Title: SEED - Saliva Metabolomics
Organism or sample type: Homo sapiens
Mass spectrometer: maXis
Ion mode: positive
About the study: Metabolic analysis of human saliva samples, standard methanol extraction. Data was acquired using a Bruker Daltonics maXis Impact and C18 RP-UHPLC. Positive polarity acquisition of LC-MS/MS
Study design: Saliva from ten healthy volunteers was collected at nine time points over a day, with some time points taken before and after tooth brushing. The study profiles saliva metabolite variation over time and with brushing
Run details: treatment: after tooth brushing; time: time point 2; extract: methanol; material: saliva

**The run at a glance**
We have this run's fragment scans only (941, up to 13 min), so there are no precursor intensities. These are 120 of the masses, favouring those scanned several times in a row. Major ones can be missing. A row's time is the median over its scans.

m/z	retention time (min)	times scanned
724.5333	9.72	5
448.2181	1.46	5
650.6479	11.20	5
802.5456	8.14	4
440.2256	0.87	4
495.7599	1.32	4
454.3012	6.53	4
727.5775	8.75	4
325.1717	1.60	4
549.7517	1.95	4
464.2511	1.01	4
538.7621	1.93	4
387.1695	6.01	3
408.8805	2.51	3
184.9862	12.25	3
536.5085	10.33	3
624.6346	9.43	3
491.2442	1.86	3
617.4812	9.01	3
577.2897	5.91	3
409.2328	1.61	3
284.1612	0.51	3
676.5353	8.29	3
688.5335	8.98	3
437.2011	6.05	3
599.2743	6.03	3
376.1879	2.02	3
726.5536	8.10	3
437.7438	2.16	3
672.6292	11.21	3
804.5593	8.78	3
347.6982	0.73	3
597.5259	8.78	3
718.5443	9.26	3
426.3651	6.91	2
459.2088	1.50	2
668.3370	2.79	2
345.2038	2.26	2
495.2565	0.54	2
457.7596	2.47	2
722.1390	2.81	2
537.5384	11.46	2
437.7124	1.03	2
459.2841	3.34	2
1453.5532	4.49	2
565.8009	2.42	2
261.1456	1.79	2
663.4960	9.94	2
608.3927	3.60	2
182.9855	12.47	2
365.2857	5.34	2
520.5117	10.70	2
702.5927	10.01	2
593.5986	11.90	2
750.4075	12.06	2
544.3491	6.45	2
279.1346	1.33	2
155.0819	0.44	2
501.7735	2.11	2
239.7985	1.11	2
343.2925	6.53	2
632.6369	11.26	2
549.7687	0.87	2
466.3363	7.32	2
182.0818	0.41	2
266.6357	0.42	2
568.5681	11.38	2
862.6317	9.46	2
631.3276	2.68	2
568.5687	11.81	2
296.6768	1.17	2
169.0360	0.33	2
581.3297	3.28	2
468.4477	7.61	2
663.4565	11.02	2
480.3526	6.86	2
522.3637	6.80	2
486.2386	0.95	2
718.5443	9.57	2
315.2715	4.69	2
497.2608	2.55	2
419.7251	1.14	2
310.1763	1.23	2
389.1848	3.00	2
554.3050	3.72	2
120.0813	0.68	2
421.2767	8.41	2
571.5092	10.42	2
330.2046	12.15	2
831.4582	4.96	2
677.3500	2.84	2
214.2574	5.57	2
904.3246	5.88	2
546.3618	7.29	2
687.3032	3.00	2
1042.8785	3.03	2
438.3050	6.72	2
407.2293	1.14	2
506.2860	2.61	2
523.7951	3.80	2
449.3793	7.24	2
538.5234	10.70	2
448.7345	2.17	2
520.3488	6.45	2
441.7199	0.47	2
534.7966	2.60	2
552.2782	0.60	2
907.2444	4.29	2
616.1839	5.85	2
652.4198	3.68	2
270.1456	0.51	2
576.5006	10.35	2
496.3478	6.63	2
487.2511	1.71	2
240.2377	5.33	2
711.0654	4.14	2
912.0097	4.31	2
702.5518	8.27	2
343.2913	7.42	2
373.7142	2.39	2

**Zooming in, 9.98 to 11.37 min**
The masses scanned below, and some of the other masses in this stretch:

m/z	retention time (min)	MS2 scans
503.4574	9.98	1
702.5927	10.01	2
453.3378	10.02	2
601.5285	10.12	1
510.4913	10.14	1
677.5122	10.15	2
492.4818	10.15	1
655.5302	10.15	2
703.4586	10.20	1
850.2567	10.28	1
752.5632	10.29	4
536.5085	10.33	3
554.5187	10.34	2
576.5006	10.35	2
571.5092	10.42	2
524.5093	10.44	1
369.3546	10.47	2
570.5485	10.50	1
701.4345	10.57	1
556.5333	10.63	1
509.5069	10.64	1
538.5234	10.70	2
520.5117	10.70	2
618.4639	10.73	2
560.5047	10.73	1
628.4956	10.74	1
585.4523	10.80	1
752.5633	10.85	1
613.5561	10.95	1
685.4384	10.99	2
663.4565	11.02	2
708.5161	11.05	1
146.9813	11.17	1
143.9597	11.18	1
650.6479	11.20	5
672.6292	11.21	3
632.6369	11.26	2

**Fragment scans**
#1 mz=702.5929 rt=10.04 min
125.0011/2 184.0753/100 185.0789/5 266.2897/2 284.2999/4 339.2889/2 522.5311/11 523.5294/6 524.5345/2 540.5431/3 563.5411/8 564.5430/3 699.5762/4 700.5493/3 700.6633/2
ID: Level 3: related to HexCer 40:0;O2, with -C6H12 (-84.0939 Da). So [M+H]+ of C40H79NO8. Most simply C6H12 fewer (shorter chain), position undetermined. The scaffold is a hypothesis.
Assigned peaks:
  522.5311 C34H68NO2+
  184.0753 C12H10NO+

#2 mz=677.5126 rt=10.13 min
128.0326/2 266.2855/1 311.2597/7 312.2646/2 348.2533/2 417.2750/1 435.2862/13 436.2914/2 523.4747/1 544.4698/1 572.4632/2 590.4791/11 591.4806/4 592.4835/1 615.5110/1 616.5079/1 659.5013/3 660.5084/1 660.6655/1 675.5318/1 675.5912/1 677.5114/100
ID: C37H70N2NaO7+; most likely C37H70N2O7 as [M+Na]+. No structure assigned. Class: Carboxylic acids and derivatives.
Possible structures for C37H70N2O7 [M+Na]+ (probability):
  CC(C)CCCCCCCCCCCC(=O)OC(CCCCCCCCCCCC(C)C)CC(=O)NCC(=O)NC(CO)C(=O)O 0.45
  NAGlySer 15:0/17:0, CCCCCCCCCCCCCCC(=O)OC(CCCCCCCC)CCCCCCCC(=O)NCC(=O)NC(CO)C(=O)O 0.13
  CCCC(C)CCCCCCCCCC(CC(=O)NCC(=O)NC(CO)C(=O)O)OC(=O)CCCCCCCCCCCC(C)C 0.04
  other 0.38
Assigned peaks:
  677.5114 C37H70N2NaO7+ precursor
  659.5013 C37H68N2NaO6+ (loss of H2O)
  615.5110 C36H68N2NaO4+ (loss of CH2O3)
  544.4698 C33H63NNaO3+
  435.2862 C22H40N2NaO5+
  417.2750 C22H38N2NaO4+
  266.2855 C18H36N+
  128.0326 C3H7NNaO3+

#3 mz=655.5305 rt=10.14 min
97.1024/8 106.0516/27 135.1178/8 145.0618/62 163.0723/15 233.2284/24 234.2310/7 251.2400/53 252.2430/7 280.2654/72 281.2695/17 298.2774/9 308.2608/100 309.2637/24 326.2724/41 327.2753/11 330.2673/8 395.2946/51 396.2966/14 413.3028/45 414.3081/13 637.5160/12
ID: Comes out with scan 2, and the two masses fit one molecule, C37H70N2O7, as [M+Na]+ there and [M+H]+ here. So this ion is probably C37H71N2O7+.
Possible structures for C37H70N2O7 [M+H]+ (probability):
  CC(C)CCCCCCCCCCCC(=O)OC(CCCCCCCCCCCC(C)C)CC(=O)NCC(=O)NC(CO)C(=O)O 0.49
  NAGlySer 15:0/17:0, CCCCCCCCCCCCCCC(=O)OC(CCCCCCCC)CCCCCCCC(=O)NCC(=O)NC(CO)C(=O)O 0.05
  other 0.46
Assigned peaks:
  637.5160 C37H69N2O6+ (loss of H2O)
  413.3028 C22H41N2O5+
  395.2946 C22H39N2O4+
  330.2673 C18H36NO4+
  326.2724 C19H36NO3+
  308.2608 C19H34NO2+
  298.2774 C18H36NO2+
  280.2654 C18H34NO+
  251.2400 C17H31O+
  233.2284 C17H29+
  163.0723 C5H11N2O4+
  145.0618 C5H9N2O3+
  135.1178 C10H15+
  106.0516 C3H8NO3+
  97.1024 C7H13+

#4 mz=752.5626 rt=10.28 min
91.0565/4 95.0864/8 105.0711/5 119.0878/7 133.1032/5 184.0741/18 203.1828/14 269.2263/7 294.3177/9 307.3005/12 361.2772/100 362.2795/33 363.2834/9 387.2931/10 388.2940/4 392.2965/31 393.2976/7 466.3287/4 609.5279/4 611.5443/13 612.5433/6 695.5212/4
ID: Ion formula C43H79NO7P+; adduct and structure open. Class: Glycerophospholipids.
Assigned peaks:
  611.5443 C41H71O3+
  466.3287 C23H49NO6P+
  387.2931 C25H39O3+
  361.2772 C23H37O3+
  307.3005 C21H39O+
  294.3177 C20H40N+
  269.2263 C20H29+
  184.0741 C5H15NO4P+
  133.1032 C10H13+
  105.0711 C8H9+
  95.0864 C7H11+

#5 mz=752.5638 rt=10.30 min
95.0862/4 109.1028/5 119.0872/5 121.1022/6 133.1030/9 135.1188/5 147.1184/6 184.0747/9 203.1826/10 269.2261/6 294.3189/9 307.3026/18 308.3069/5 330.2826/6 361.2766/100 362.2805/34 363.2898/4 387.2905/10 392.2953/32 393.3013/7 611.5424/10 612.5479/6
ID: Ion formula C43H79NO7P+; adduct and structure open. Class: Glycerophospholipids.
Assigned peaks:
  612.5479 C37H75NO3P+
  611.5424 C41H71O3+
  387.2905 C25H39O3+
  363.2898 C23H39O3+
  361.2766 C23H37O3+
  330.2826 C22H36NO+
  307.3026 C21H39O+
  294.3189 C20H40N+
  269.2261 C20H29+
  184.0747 C5H15NO4P+
  147.1184 C11H15+
  135.1188 C10H15+
  133.1030 C10H13+
  121.1022 C9H13+
  119.0872 C9H11+
  109.1028 C8H13+
  95.0862 C7H11+

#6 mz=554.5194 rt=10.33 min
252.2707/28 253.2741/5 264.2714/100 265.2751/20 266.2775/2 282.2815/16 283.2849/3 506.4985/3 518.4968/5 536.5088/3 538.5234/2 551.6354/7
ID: C34H68NO4+; most likely C34H67NO4 as [M+H]+. No structure assigned. Class: Sphingolipids.
Assigned peaks:
  518.4968 C34H64NO2+ (loss of 2 H2O)
  282.2815 C18H36NO+
  264.2714 C18H34N+
  252.2707 C17H34N+

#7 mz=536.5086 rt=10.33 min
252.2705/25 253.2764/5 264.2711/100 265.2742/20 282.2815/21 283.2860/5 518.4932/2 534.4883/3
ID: Elutes with scan 6, and the two masses fit one molecule, C34H67NO4, as [M+H]+ there and [M+H-H2O]+ here. Going by this scan only: Cer 18:1;O2/16:1, C34H65NO3, [M+H]+; ceramide by its class-specific fragments. Double-bond positions are not determined.
Assigned peaks:
  282.2815 C18H36NO+
  264.2711 C18H34N+
  252.2705 C17H34N+

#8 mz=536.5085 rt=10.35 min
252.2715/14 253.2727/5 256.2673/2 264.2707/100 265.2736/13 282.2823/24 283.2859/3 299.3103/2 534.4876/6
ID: Appears at about the same time as scan 6, and the two masses fit one molecule, C34H67NO4, as [M+H]+ there and [M+H-H2O]+ here. From this scan alone: [M+H]+ of Cer 18:1;O2/16:1, C34H65NO3 (rule-based lipid annotation).
Assigned peaks:
  282.2823 C18H36NO+
  264.2707 C18H34N+
  252.2715 C17H34N+

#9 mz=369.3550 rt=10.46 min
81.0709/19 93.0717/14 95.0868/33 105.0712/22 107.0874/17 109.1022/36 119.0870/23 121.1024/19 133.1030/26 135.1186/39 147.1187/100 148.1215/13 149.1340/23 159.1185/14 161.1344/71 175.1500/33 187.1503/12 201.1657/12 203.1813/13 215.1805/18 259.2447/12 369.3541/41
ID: Ion formula C27H45+; adduct and structure open. Class: Steroids and steroid derivatives.
Assigned peaks:
  369.3541 C27H45+ precursor
  259.2447 C19H31+
  215.1805 C16H23+
  203.1813 C15H23+
  201.1657 C15H21+
  187.1503 C14H19+
  175.1500 C13H19+
  161.1344 C12H17+
  159.1185 C12H15+
  149.1340 C11H17+
  147.1187 C11H15+
  135.1186 C10H15+
  133.1030 C10H13+
  121.1024 C9H13+
  119.0870 C9H11+
  109.1022 C8H13+
  107.0874 C8H11+
  105.0712 C8H9+
  95.0868 C7H11+
  93.0717 C7H9+
  81.0709 C6H9+

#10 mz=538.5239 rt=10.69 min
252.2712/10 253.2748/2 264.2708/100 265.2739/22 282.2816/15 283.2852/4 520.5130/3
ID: Fragments are those of a ceramide. Mass fits Cer 18:1;O2/16:0, C34H67NO3, as [M+H]+.
Assigned peaks:
  282.2816 C18H36NO+
  264.2708 C18H34N+
  252.2712 C17H34N+

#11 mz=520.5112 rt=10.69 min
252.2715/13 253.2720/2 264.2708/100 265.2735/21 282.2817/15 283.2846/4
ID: Elutes with scan 10, and the two masses fit one molecule, C34H67NO3, as [M+H]+ there and [M+H-H2O]+ here. Level 3: Cer 18:1;O2/16:0 | C34H67NO3 | [M+H-H2O]+. Double-bond positions are not determined.
Assigned peaks:
  282.2817 C18H36NO+
  264.2708 C18H34N+
  252.2715 C17H34N+

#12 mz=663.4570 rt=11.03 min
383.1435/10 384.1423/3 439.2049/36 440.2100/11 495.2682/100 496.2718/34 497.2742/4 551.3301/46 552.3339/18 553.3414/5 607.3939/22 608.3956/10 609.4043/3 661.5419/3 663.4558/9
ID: Tris(2,4-di-tert-butylphenyl)phosphate, C42H63O4P, [M+H]+, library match (level 2). SMILES CC(C)(C)c1ccc(OP(=O)(Oc2ccc(C(C)(C)C)cc2C(C)(C)C)Oc2ccc(C(C)(C)C)cc2C(C)(C)C)c(C(C)(C)C)c1. Compound class: Organic acids and derivatives > Organic phosphoric acids and derivatives.
Assigned peaks:
  663.4558 C42H64O4P+ precursor
  607.3939 C38H56O4P+ (loss of C4H8)
  551.3301 C34H48O4P+
  495.2682 C30H40O4P+
  439.2049 C26H32O4P+
  383.1435 C22H24O4P+

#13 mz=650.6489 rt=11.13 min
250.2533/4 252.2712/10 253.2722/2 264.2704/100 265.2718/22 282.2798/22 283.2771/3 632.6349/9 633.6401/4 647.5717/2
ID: ceramide; Cer 18:1;O2/24:0; C42H83NO3; [M+H]+.
Assigned peaks:
  632.6349 C42H82NO2+ (loss of H2O)
  282.2798 C18H36NO+
  264.2704 C18H34N+
  252.2712 C17H34N+

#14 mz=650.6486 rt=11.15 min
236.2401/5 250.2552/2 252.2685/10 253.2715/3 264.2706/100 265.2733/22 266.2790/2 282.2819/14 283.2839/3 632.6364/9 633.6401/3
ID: Level 3: Cer 18:1;O2/24:0 | C42H83NO3 | [M+H]+. Double-bond positions are not determined.
Assigned peaks:
  632.6364 C42H82NO2+ (loss of H2O)
  282.2819 C18H36NO+
  264.2706 C18H34N+
  252.2685 C17H34N+
  236.2401 C16H30N+

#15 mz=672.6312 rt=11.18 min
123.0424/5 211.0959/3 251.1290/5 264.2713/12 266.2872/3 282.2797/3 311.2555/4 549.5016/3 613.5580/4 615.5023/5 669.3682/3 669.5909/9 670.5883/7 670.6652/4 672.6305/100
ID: Appears at about the same time as scan 13, and together they fit one molecule, C42H83NO3, as [M+H]+ there and [M+Na]+ here. So this ion is probably C42H83NNaO3+.

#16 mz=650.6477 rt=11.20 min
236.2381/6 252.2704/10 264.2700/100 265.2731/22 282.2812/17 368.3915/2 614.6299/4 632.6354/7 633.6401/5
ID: Fragments are those of a ceramide. Mass fits Cer 18:1;O2/24:0, C42H83NO3, as [M+H]+.
Assigned peaks:
  632.6354 C42H82NO2+ (loss of H2O)
  282.2812 C18H36NO+
  264.2700 C18H34N+
  252.2704 C17H34N+
  236.2381 C16H30N+

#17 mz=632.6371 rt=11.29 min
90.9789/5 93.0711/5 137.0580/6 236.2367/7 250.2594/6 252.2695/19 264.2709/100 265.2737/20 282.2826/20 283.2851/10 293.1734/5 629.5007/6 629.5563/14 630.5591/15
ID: Comes out with scan 13, and together they fit one molecule, C42H83NO3, as [M+H]+ there and [M+H-H2O]+ here. Cer 18:1;O2/24:0, C42H83NO3, [M+H-H2O]+; ceramide by its class-specific fragments.
Assigned peaks:
  282.2826 C18H36NO+
  264.2709 C18H34N+
  252.2695 C17H34N+
  93.0711 C7H9+

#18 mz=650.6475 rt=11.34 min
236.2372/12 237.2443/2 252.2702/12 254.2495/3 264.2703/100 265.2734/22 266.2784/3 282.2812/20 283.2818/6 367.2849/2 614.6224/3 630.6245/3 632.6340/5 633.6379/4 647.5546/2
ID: ceramide; Cer 18:1;O2/24:0; C42H83NO3; [M+H]+. Double-bond positions are not determined.
Assigned peaks:
  632.6340 C42H82NO2+ (loss of H2O)
  282.2812 C18H36NO+
  264.2703 C18H34N+
  252.2702 C17H34N+
  236.2372 C16H30N+

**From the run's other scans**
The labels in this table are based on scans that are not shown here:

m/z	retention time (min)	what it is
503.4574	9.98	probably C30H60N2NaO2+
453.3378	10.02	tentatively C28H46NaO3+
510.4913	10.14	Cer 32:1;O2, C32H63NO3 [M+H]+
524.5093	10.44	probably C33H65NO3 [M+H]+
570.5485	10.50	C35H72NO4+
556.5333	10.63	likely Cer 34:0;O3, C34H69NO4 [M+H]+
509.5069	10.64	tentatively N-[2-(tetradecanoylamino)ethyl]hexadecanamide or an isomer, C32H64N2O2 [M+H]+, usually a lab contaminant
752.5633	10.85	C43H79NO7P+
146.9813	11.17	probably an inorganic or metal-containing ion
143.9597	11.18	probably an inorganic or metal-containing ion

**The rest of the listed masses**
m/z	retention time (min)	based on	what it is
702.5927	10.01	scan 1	probably C40H79NO8 [M+H]+
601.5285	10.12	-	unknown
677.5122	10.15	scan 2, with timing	probably [M+Na]+ of the molecule that gives 655.5302 (C37H70N2O7)
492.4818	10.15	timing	probably [M+H-H2O]+ of the molecule that gives 510.4913 (Cer 32:1;O2)
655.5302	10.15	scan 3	probably C37H70N2O7 [M+H]+
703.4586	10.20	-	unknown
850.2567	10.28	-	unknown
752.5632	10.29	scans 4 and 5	C43H79NO7P+
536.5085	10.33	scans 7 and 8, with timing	Cer 18:1;O2/16:1, C34H65NO3 [M+H]+, though it may just be [M+H-H2O]+ of the molecule that gives 554.5187 (C34H67NO4)
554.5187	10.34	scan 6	probably C34H67NO4 [M+H]+
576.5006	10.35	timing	probably [M+Na]+ of the molecule that gives 554.5187 (C34H67NO4)
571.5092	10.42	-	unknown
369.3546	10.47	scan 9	C27H45+
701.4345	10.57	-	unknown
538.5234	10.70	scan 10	Cer 18:1;O2/16:0, C34H67NO3 [M+H]+
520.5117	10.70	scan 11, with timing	probably [M+H-H2O]+ of the molecule that gives 538.5234 (Cer 18:1;O2/16:0)
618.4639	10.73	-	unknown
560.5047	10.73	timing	probably [M+Na]+ of the molecule that gives 538.5234 (Cer 18:1;O2/16:0)
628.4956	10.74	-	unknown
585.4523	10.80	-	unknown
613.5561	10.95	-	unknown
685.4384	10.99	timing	probably [M+Na]+ of the molecule that gives 663.4565 (putatively Tris(2,4-di-tert-butylphenyl)phosphate), usually a lab contaminant
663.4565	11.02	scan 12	putatively Tris(2,4-di-tert-butylphenyl)phosphate, C42H63O4P [M+H]+, usually a lab contaminant
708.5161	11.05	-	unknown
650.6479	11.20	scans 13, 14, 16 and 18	Cer 18:1;O2/24:0, C42H83NO3 [M+H]+
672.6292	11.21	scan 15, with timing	probably [M+Na]+ of the molecule that gives 650.6479 (Cer 18:1;O2/24:0)
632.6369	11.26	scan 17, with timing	probably [M+H-H2O]+ of the molecule that gives 650.6479 (Cer 18:1;O2/24:0)

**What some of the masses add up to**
- At 10.14 min, 2 masses probably come from one molecule, Cer 32:1;O2 (C32H63NO3): 510.4913 [M+H]+ and 492.4818 [M+H-H2O]+.
- At 10.15 min, 2 masses probably come from one molecule, C37H70N2O7: 655.5302 [M+H]+ and 677.5122 [M+Na]+.
- At 10.34 min, 2 masses probably come from one molecule, C34H67NO4: 554.5187 [M+H]+ and 576.5006 [M+Na]+.
- At 10.70 min, 3 masses probably come from one molecule, Cer 18:1;O2/16:0 (C34H67NO3): 538.5234 [M+H]+, 560.5047 [M+Na]+ and 520.5117 [M+H-H2O]+.
- At 11.02 min, 2 masses probably come from one molecule, putatively Tris(2,4-di-tert-butylphenyl)phosphate (C42H63O4P), usually a lab contaminant: 663.4565 [M+H]+ and 685.4384 [M+Na]+.
- At 11.20 min, 3 masses probably come from one molecule, Cer 18:1;O2/24:0 (C42H83NO3): 650.6479 [M+H]+, 672.6292 [M+Na]+ and 632.6369 [M+H-H2O]+.